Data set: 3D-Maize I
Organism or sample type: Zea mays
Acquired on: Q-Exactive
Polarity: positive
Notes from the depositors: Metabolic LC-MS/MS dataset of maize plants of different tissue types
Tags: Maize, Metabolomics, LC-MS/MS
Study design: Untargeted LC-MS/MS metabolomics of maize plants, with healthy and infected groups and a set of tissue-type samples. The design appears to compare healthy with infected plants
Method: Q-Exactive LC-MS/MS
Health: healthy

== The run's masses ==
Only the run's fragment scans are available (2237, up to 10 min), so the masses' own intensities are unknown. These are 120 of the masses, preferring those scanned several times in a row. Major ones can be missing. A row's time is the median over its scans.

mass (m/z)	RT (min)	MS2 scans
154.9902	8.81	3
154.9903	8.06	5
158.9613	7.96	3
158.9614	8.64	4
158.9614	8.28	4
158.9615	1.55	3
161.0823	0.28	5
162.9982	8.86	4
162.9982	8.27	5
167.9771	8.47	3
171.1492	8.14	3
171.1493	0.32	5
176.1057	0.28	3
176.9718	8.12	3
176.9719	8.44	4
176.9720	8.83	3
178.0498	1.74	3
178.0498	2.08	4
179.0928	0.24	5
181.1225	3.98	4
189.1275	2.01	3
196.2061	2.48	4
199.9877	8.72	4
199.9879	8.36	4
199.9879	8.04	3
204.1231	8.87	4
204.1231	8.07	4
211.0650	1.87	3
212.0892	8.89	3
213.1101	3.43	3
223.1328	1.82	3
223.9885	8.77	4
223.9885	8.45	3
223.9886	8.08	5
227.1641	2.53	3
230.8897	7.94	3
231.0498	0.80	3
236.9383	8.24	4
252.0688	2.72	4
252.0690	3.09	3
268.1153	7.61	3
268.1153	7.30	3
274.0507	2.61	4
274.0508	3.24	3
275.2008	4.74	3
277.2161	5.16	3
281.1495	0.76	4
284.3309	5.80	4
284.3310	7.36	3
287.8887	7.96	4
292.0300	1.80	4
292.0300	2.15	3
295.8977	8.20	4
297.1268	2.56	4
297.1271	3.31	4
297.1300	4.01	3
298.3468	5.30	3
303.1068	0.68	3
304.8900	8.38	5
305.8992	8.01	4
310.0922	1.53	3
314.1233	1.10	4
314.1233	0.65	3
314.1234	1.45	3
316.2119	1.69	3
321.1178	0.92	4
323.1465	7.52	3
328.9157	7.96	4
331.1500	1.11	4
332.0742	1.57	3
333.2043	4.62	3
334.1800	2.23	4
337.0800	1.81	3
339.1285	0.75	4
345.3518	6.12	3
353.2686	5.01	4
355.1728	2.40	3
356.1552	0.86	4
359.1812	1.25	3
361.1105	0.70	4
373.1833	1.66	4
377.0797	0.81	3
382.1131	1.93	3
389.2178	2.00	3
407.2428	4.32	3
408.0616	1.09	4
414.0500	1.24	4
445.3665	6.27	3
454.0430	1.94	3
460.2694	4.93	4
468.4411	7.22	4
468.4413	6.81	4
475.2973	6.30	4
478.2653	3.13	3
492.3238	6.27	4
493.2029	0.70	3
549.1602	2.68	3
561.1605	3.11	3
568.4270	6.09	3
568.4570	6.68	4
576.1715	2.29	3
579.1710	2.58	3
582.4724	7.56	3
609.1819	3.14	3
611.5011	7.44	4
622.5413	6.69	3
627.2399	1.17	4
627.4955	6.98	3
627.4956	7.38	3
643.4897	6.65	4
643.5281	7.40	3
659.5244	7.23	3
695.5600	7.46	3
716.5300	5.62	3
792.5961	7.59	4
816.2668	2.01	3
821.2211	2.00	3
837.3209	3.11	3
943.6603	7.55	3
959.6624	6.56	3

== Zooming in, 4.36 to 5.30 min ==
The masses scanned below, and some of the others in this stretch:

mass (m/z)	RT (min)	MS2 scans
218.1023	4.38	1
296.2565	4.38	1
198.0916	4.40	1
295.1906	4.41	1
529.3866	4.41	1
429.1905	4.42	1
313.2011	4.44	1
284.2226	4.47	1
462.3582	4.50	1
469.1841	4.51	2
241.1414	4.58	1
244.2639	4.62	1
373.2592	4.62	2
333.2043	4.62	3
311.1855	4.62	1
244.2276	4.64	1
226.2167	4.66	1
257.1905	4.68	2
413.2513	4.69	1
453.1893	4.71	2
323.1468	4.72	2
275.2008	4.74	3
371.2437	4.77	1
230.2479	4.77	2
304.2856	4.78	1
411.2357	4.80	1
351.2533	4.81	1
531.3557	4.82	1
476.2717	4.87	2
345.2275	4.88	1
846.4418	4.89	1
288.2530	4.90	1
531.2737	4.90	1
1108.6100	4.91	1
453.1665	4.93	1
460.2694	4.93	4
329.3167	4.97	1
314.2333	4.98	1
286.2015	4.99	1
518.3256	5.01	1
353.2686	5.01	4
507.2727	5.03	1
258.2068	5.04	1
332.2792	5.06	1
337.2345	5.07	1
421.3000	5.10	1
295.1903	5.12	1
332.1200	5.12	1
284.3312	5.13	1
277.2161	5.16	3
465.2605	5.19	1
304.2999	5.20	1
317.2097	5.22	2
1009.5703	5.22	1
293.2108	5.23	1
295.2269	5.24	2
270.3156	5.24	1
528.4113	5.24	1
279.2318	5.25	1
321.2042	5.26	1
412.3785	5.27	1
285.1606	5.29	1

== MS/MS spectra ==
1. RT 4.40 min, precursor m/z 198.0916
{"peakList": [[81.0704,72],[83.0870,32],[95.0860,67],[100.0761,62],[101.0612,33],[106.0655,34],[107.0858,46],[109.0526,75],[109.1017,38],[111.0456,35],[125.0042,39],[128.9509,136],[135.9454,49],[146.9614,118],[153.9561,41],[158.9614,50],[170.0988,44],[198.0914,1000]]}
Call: The ion is C13H12NO+. A better scan would help confirm this.

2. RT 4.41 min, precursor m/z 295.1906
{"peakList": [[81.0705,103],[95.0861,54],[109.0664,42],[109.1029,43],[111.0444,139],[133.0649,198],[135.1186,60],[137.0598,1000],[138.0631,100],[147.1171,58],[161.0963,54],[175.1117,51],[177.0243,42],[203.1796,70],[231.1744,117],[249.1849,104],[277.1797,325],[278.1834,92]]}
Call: The ion is C17H27O4+.
Annotated peaks:
81.0705 = C6H9+
95.0861 = C7H11+
111.0444 = C6H7O2+
133.0649 = C9H9O+
137.0598 = C8H9O2+
147.1171 = C11H15+
161.0963 = C11H13O+
175.1117 = C12H15O+
203.1796 = C15H23+ loss of C2H4O4
231.1744 = C16H23O+ loss of CH2O2 + H2O
249.1849 = C16H25O2+ loss of CH2O2
277.1797 = C17H25O3+ loss of H2O

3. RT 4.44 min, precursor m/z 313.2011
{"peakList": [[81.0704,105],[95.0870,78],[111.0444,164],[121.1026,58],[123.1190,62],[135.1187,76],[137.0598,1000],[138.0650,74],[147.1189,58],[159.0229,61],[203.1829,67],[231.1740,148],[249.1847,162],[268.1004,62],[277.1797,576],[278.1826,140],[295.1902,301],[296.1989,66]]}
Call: Likely formula C17H28O5 ([M+H]+, ion C17H29O5+).
Chance of each structure for C17H28O5 [M+H]+:
11-(2-hydroxy-3,4-dimethyl-5-oxofuran-2-yl)undecanoic acid, CC1=C(C)C(O)(CCCCCCCCCCC(=O)O)OC1=O (0.46)
not listed (0.54)
Annotated peaks:
81.0704 = C6H9+
111.0444 = C6H7O2+
137.0598 = C8H9O2+
231.1740 = C16H23O+
249.1847 = C16H25O2+ loss of CH2O2 + H2O
277.1797 = C17H25O3+ loss of 2 H2O
295.1902 = C17H27O4+ loss of H2O

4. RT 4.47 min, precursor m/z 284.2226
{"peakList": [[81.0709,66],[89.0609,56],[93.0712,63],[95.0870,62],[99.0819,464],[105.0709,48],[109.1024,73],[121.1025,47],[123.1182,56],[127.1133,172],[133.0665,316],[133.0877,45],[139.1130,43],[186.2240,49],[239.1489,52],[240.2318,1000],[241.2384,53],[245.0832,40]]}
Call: Best ion formula, uncertain: C16H30NO3+.
Annotated peaks:
81.0709 = C6H9+
105.0709 = C8H9+
109.1024 = C8H13+
139.1130 = C9H15O+
240.2318 = C15H30NO+ loss of CO2

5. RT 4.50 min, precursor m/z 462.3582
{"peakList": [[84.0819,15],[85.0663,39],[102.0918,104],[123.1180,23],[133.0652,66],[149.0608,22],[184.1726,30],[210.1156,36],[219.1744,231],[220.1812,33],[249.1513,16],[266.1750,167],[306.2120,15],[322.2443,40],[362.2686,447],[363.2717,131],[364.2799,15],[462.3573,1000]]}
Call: Likely formula C28H47NO4 ([M+H]+, ion C28H48NO4+).
Chance of each structure for C28H47NO4 [M+H]+:
CC(C)(C)c1cc(CCC(=O)OCCN2C(C)(C)CC(O)CC2(C)C)cc(C(C)(C)C)c1O (in silico) (0.18)
CC(C)(C)c1cc(CCC(=O)OC2CC(C)(C)N(CCO)C(C)(C)C2)cc(C(C)(C)C)c1O (0.06)
CCCCc1cc(CCC(=O)OCCN2C(C)(C)CC(O)CC2(C)C)cc(CCCC)c1O (0.05)
not listed (0.71)
Annotated peaks:
102.0918 = C5H12NO+
133.0652 = C9H9O+
149.0608 = C9H9O2+
219.1744 = C15H23O+
266.1750 = C15H24NO3+
362.2686 = C22H36NO3+
462.3573 = C28H48NO4+ precursor

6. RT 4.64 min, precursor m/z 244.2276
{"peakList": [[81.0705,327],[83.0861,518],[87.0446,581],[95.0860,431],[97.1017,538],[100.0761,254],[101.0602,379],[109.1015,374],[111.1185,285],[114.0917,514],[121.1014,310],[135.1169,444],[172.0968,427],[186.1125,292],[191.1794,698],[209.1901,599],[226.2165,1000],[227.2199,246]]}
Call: The ion is C14H30NO2+.
Annotated peaks:
81.0705 = C6H9+
83.0861 = C6H11+
87.0446 = C4H7O2+
95.0860 = C7H11+
97.1017 = C7H13+
100.0761 = C5H10NO+
101.0602 = C5H9O2+
109.1015 = C8H13+
114.0917 = C6H12NO+
191.1794 = C14H23+ loss of 2 H2O + NH3
209.1901 = C14H25O+ loss of H2O + NH3
226.2165 = C14H28NO+ loss of H2O

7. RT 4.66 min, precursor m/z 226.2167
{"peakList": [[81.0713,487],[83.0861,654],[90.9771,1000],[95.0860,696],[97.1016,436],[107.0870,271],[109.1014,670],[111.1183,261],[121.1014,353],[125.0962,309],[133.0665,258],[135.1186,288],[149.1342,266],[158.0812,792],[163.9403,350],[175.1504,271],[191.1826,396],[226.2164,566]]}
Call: Likely formula C14H27NO ([M+H]+, ion C14H28NO+).

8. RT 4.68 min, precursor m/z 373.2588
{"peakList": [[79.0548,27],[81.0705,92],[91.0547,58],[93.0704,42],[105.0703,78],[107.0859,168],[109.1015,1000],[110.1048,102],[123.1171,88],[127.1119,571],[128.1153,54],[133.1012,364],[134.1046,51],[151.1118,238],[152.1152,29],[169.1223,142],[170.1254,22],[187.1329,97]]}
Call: The ion is C20H37O6+.
Chance of each structure:
verbalactone, CCCCCC1CC(O)CC(=O)OC(CCCCC)CC(O)CC(=O)O1 as [M+H]+ (0.09)
4-Hydroxy-10-methyl-2-oxecanone, CC1CCCCCC(O)CC(=O)O1 as [2M+H]+ (0.04)
4-hydroxy-6-(3-methylbutyl)oxan-2-one, CC(C)CCC1CC(O)CC(=O)O1 as [2M+H]+ (0.04)
4-hydroxy-6-pentyloxan-2-one, CCCCCC1CC(O)CC(=O)O1 as [2M+H]+ (0.03)
not listed (0.80)
Annotated peaks:
81.0705 = C6H9+
91.0547 = C7H7+
93.0704 = C7H9+
105.0703 = C8H9+
107.0859 = C8H11+
109.1015 = C8H13+
127.1119 = C8H15O+
133.1012 = C10H13+
151.1118 = C10H15O+
169.1223 = C10H17O2+
187.1329 = C10H19O3+

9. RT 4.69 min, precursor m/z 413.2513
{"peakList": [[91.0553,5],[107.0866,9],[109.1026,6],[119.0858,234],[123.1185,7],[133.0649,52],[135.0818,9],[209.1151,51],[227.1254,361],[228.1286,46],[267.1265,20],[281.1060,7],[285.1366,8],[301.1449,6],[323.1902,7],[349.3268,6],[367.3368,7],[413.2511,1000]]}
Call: Likely formula C20H38O7 ([M+Na]+, ion C20H38NaO7+).
Annotated peaks:
119.0858 = C9H11+
133.0649 = C9H9O+
209.1151 = C10H18NaO3+
227.1254 = C10H20NaO4+
413.2511 = C20H38NaO7+ precursor

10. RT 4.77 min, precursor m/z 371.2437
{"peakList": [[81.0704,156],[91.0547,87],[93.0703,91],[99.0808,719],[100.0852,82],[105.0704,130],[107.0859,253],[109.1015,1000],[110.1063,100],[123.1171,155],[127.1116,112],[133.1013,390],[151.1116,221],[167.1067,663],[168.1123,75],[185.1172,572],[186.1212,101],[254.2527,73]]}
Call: Likely formula C20H34O6 ([M+H]+, ion C20H35O6+). This ion alone may not settle the call.
Annotated peaks:
81.0704 = C6H9+
91.0547 = C7H7+
93.0703 = C7H9+
99.0808 = C6H11O+
105.0704 = C8H9+
107.0859 = C8H11+
109.1015 = C8H13+
127.1116 = C8H15O+
133.1013 = C10H13+
151.1116 = C10H15O+
167.1067 = C10H15O2+
185.1172 = C10H17O3+

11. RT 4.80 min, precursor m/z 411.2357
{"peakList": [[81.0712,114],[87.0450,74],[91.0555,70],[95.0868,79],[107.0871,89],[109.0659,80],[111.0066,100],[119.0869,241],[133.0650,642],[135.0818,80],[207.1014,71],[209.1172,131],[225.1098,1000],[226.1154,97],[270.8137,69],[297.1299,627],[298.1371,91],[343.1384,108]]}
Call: Small ions: 109.0659 C7H9O+, 87.0450 C4H7O2+.

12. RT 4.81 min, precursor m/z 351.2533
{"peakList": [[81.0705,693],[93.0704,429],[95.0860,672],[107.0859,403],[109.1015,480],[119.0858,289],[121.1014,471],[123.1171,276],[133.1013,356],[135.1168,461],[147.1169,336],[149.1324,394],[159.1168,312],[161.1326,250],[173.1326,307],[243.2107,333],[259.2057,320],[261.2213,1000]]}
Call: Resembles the [M+H]+ spectrum of MG 18:3 (m/z 353.2686); the precursor differs by -H2. 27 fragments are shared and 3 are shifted. Formula C21H34O4, [M+H]+. Most simply two fewer hydrogens (one more ring or double bond), position undetermined. The link is tentative.
Annotated peaks:
81.0705 = C6H9+
93.0704 = C7H9+
95.0860 = C7H11+
107.0859 = C8H11+
109.1015 = C8H13+
119.0858 = C9H11+
133.1013 = C10H13+
135.1168 = C10H15+
147.1169 = C11H15+
149.1324 = C11H17+
159.1168 = C12H15+
161.1326 = C12H17+
173.1326 = C13H17+
243.2107 = C18H27+
259.2057 = C18H27O+ loss of C3H8O3
261.2213 = C18H29O+ loss of C3H6O3

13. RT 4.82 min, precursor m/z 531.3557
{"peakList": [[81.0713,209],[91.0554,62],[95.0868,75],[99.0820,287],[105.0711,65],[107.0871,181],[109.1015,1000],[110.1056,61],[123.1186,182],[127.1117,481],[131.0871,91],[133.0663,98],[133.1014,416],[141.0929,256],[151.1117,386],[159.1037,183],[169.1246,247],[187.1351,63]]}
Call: Small ions: 133.1014 C10H13+, 109.1015 C8H13+.

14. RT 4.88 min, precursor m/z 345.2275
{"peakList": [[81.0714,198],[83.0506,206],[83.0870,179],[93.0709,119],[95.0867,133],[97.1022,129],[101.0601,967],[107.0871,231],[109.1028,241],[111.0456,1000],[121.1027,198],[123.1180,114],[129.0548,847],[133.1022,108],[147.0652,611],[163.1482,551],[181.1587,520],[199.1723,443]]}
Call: Likely formula C18H32O6 ([M+H]+, ion C18H33O6+).
Chance of each structure for C18H32O6 [M+H]+:
O=C(O)CCCCCCCCCCCOC(=O)CCCCC(=O)O (in silico) (0.12)
not listed (0.88)
Annotated peaks:
93.0709 = C7H9+
95.0867 = C7H11+
97.1022 = C7H13+
101.0601 = C5H9O2+
129.0548 = C6H9O3+
133.1022 = C10H13+
147.0652 = C6H11O4+
163.1482 = C12H19+
181.1587 = C12H21O+

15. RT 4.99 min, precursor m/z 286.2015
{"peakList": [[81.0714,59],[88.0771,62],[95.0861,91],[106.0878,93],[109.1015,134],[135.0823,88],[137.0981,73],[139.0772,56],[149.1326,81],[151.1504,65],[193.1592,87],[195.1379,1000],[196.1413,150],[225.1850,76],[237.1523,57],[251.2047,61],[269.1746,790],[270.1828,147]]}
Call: Likely formula C15H24O4 ([M+NH4]+, ion C15H28NO4+).
Annotated peaks:
95.0861 = C7H11+
109.1015 = C8H13+
149.1326 = C11H17+
193.1592 = C13H21O+ loss of C2H7NO3
195.1379 = C12H19O2+ loss of C3H9NO2
225.1850 = C14H25O2+ loss of CH3NO2
269.1746 = C15H25O4+ loss of NH3

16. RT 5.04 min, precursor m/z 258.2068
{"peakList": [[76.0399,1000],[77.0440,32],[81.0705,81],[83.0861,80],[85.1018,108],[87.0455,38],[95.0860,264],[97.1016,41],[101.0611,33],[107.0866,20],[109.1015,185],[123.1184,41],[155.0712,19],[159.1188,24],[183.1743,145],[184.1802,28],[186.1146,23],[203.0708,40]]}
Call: Level 3: C14H27NO3 | [M+H]+ | N-Lauroylglycine or isomer | CCCCCCCCCCCC(=O)NCC(=O)O Chain isomers are possible. Belongs to Organic acids and derivatives > Carboxylic acids and derivatives.
Annotated peaks:
76.0399 = C2H6NO2+
81.0705 = C6H9+
83.0861 = C6H11+
85.1018 = C6H13+
95.0860 = C7H11+
97.1016 = C7H13+
109.1015 = C8H13+
183.1743 = C12H23O+ loss of C2H5NO2

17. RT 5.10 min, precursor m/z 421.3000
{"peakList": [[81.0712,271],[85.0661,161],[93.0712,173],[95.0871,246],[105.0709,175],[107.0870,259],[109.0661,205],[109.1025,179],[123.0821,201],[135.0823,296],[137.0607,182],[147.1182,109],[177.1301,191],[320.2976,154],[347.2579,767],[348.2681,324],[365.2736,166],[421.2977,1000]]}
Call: Small ions: 137.0607 C8H9O2+, 105.0709 C8H9+.

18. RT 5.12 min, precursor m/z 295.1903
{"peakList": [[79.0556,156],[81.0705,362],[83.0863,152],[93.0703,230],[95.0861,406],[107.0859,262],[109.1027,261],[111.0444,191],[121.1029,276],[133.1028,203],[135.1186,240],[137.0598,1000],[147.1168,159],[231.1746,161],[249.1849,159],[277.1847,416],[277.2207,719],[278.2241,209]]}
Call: The ion is C17H27O4+.

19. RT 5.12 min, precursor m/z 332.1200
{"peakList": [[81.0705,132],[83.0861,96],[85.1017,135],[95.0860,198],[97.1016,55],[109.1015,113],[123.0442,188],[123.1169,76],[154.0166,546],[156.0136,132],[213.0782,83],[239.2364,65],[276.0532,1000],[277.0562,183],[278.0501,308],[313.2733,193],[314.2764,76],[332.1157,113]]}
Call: Small ions: 109.1015 C8H13+, 97.1016 C7H13+, 95.0860 C7H11+, 85.1017 C6H13+, 83.0861 C6H11+, 81.0705 C6H9+.

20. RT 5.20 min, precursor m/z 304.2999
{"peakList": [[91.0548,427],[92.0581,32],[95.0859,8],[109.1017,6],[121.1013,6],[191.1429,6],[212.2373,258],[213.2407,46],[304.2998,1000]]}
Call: The ion is C21H38N+. Class: Benzene and substituted derivatives.
Annotated peaks:
91.0548 = C7H7+
212.2373 = C14H30N+ loss of C7H8
304.2998 = C21H38N+ precursor

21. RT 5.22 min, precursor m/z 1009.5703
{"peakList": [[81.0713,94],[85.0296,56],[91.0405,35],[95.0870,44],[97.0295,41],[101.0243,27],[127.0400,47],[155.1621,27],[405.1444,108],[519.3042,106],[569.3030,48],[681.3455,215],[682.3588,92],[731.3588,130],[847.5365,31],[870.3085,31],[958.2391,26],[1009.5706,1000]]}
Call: Small ions: 127.0400 C6H7O3+, 101.0243 C4H5O3+, 97.0295 C5H5O2+.

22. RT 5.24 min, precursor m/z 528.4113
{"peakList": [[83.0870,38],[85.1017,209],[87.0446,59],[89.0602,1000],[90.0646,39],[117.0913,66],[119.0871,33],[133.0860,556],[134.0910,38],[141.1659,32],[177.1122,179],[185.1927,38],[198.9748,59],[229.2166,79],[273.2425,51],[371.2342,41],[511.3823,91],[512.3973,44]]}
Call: Likely formula C26H54O9 ([M+NH4]+, ion C26H58NO9+). Class: Organooxygen compounds.
Chance of each structure for C26H54O9 [M+NH4]+:
CCCCCCCCCCOCCOCCOCCOCCOCCOCCOCCOCCO (0.46)
CC(C)CCCCCCCOCCOCCOCCOCCOCCOCCOCCOCCO (0.05)
not listed (0.49)
Annotated peaks:
85.1017 = C6H13+
87.0446 = C4H7O2+
89.0602 = C4H9O2+
117.0913 = C6H13O2+
133.0860 = C6H13O3+
177.1122 = C8H17O4+
229.2166 = C14H29O2+
273.2425 = C16H33O3+

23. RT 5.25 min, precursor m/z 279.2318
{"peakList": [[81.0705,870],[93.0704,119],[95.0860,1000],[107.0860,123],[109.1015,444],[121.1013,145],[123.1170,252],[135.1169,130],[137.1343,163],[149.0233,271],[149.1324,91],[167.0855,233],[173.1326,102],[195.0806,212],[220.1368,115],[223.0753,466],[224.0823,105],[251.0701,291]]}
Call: The ion is C18H31O2+.
Annotated peaks:
81.0705 = C6H9+
93.0704 = C7H9+
95.0860 = C7H11+
107.0860 = C8H11+
109.1015 = C8H13+
135.1169 = C10H15+
149.1324 = C11H17+

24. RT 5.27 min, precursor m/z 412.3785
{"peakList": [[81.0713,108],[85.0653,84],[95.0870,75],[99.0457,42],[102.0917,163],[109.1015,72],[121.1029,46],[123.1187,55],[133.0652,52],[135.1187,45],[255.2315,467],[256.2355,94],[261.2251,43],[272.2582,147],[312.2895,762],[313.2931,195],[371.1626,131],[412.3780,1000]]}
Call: Ranked ion formulas (unconfirmed): C25H50NO3+, score 0.83. If right, neutral C25H49NO3, [M+H]+. Assuming C25H50NO3+: fragments: 312.2895 C19H38NO2+, 272.2582 C16H34NO2+, 255.2315 C16H31O2+, 133.0652 C9H9O+, 109.1015 C8H13+, 102.0917 C5H12NO+, 85.0653 C5H9O+.

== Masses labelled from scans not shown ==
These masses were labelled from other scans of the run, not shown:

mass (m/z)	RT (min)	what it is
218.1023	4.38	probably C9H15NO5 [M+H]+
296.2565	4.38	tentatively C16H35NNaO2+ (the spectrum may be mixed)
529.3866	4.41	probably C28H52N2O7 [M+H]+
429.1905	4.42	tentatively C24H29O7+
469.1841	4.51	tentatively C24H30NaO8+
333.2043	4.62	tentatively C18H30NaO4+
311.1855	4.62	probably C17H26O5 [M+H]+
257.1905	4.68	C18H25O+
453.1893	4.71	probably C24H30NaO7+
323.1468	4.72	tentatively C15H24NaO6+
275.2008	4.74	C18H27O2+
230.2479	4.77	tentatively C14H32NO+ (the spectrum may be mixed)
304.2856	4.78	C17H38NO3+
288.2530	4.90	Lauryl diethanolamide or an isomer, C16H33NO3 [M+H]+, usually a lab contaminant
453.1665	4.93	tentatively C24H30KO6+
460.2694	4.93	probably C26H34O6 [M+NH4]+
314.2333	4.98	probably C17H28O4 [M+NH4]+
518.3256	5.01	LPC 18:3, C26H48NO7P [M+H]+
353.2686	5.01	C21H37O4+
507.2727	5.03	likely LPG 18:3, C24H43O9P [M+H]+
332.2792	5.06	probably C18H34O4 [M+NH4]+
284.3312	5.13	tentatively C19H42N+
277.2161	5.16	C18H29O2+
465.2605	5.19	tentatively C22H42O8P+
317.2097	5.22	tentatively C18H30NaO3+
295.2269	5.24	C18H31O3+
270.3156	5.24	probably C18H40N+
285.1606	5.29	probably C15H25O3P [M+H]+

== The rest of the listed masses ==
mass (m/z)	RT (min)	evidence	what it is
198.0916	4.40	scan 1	probably C13H12NO+
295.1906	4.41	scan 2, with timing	probably [M+H-H2O]+ of the molecule that gives 313.2011 (C17H28O5)
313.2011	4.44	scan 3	probably C17H28O5 [M+H]+
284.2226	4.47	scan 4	tentatively C16H30NO3+
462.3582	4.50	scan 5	probably C28H47NO4 [M+H]+
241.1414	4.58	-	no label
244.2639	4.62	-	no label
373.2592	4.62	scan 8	C20H37O6+
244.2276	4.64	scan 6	C14H30NO2+
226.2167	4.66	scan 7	probably C14H27NO [M+H]+
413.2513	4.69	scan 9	probably C20H38O7 [M+Na]+
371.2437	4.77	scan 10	probably C20H34O6 [M+H]+
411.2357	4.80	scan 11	no label
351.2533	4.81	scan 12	probably C21H34O4 [M+H]+
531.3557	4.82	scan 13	no label
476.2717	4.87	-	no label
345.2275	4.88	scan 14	probably C18H32O6 [M+H]+
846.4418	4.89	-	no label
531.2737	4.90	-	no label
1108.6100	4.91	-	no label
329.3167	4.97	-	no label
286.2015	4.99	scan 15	probably C15H24O4 [M+NH4]+
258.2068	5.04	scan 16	tentatively N-Lauroylglycine or an isomer, C14H27NO3 [M+H]+
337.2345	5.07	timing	probably [M+Na]+ of the molecule that gives 332.2792 (C18H34O4)
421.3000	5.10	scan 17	no label
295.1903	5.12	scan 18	probably C17H27O4+
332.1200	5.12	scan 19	no label
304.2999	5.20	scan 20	C21H38N+
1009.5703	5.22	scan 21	no label
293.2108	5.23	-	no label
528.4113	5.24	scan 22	probably C26H54O9 [M+NH4]+
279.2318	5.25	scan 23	C18H31O2+
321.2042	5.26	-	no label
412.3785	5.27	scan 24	no label

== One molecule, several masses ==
- At 4.44 min, 2 masses probably come from one molecule, C17H28O5: 313.2011 [M+H]+ and 295.1906 [M+H-H2O]+.
- At 5.06 min, 2 masses probably come from one molecule, C18H34O4: 332.2792 [M+NH4]+ and 337.2345 [M+Na]+.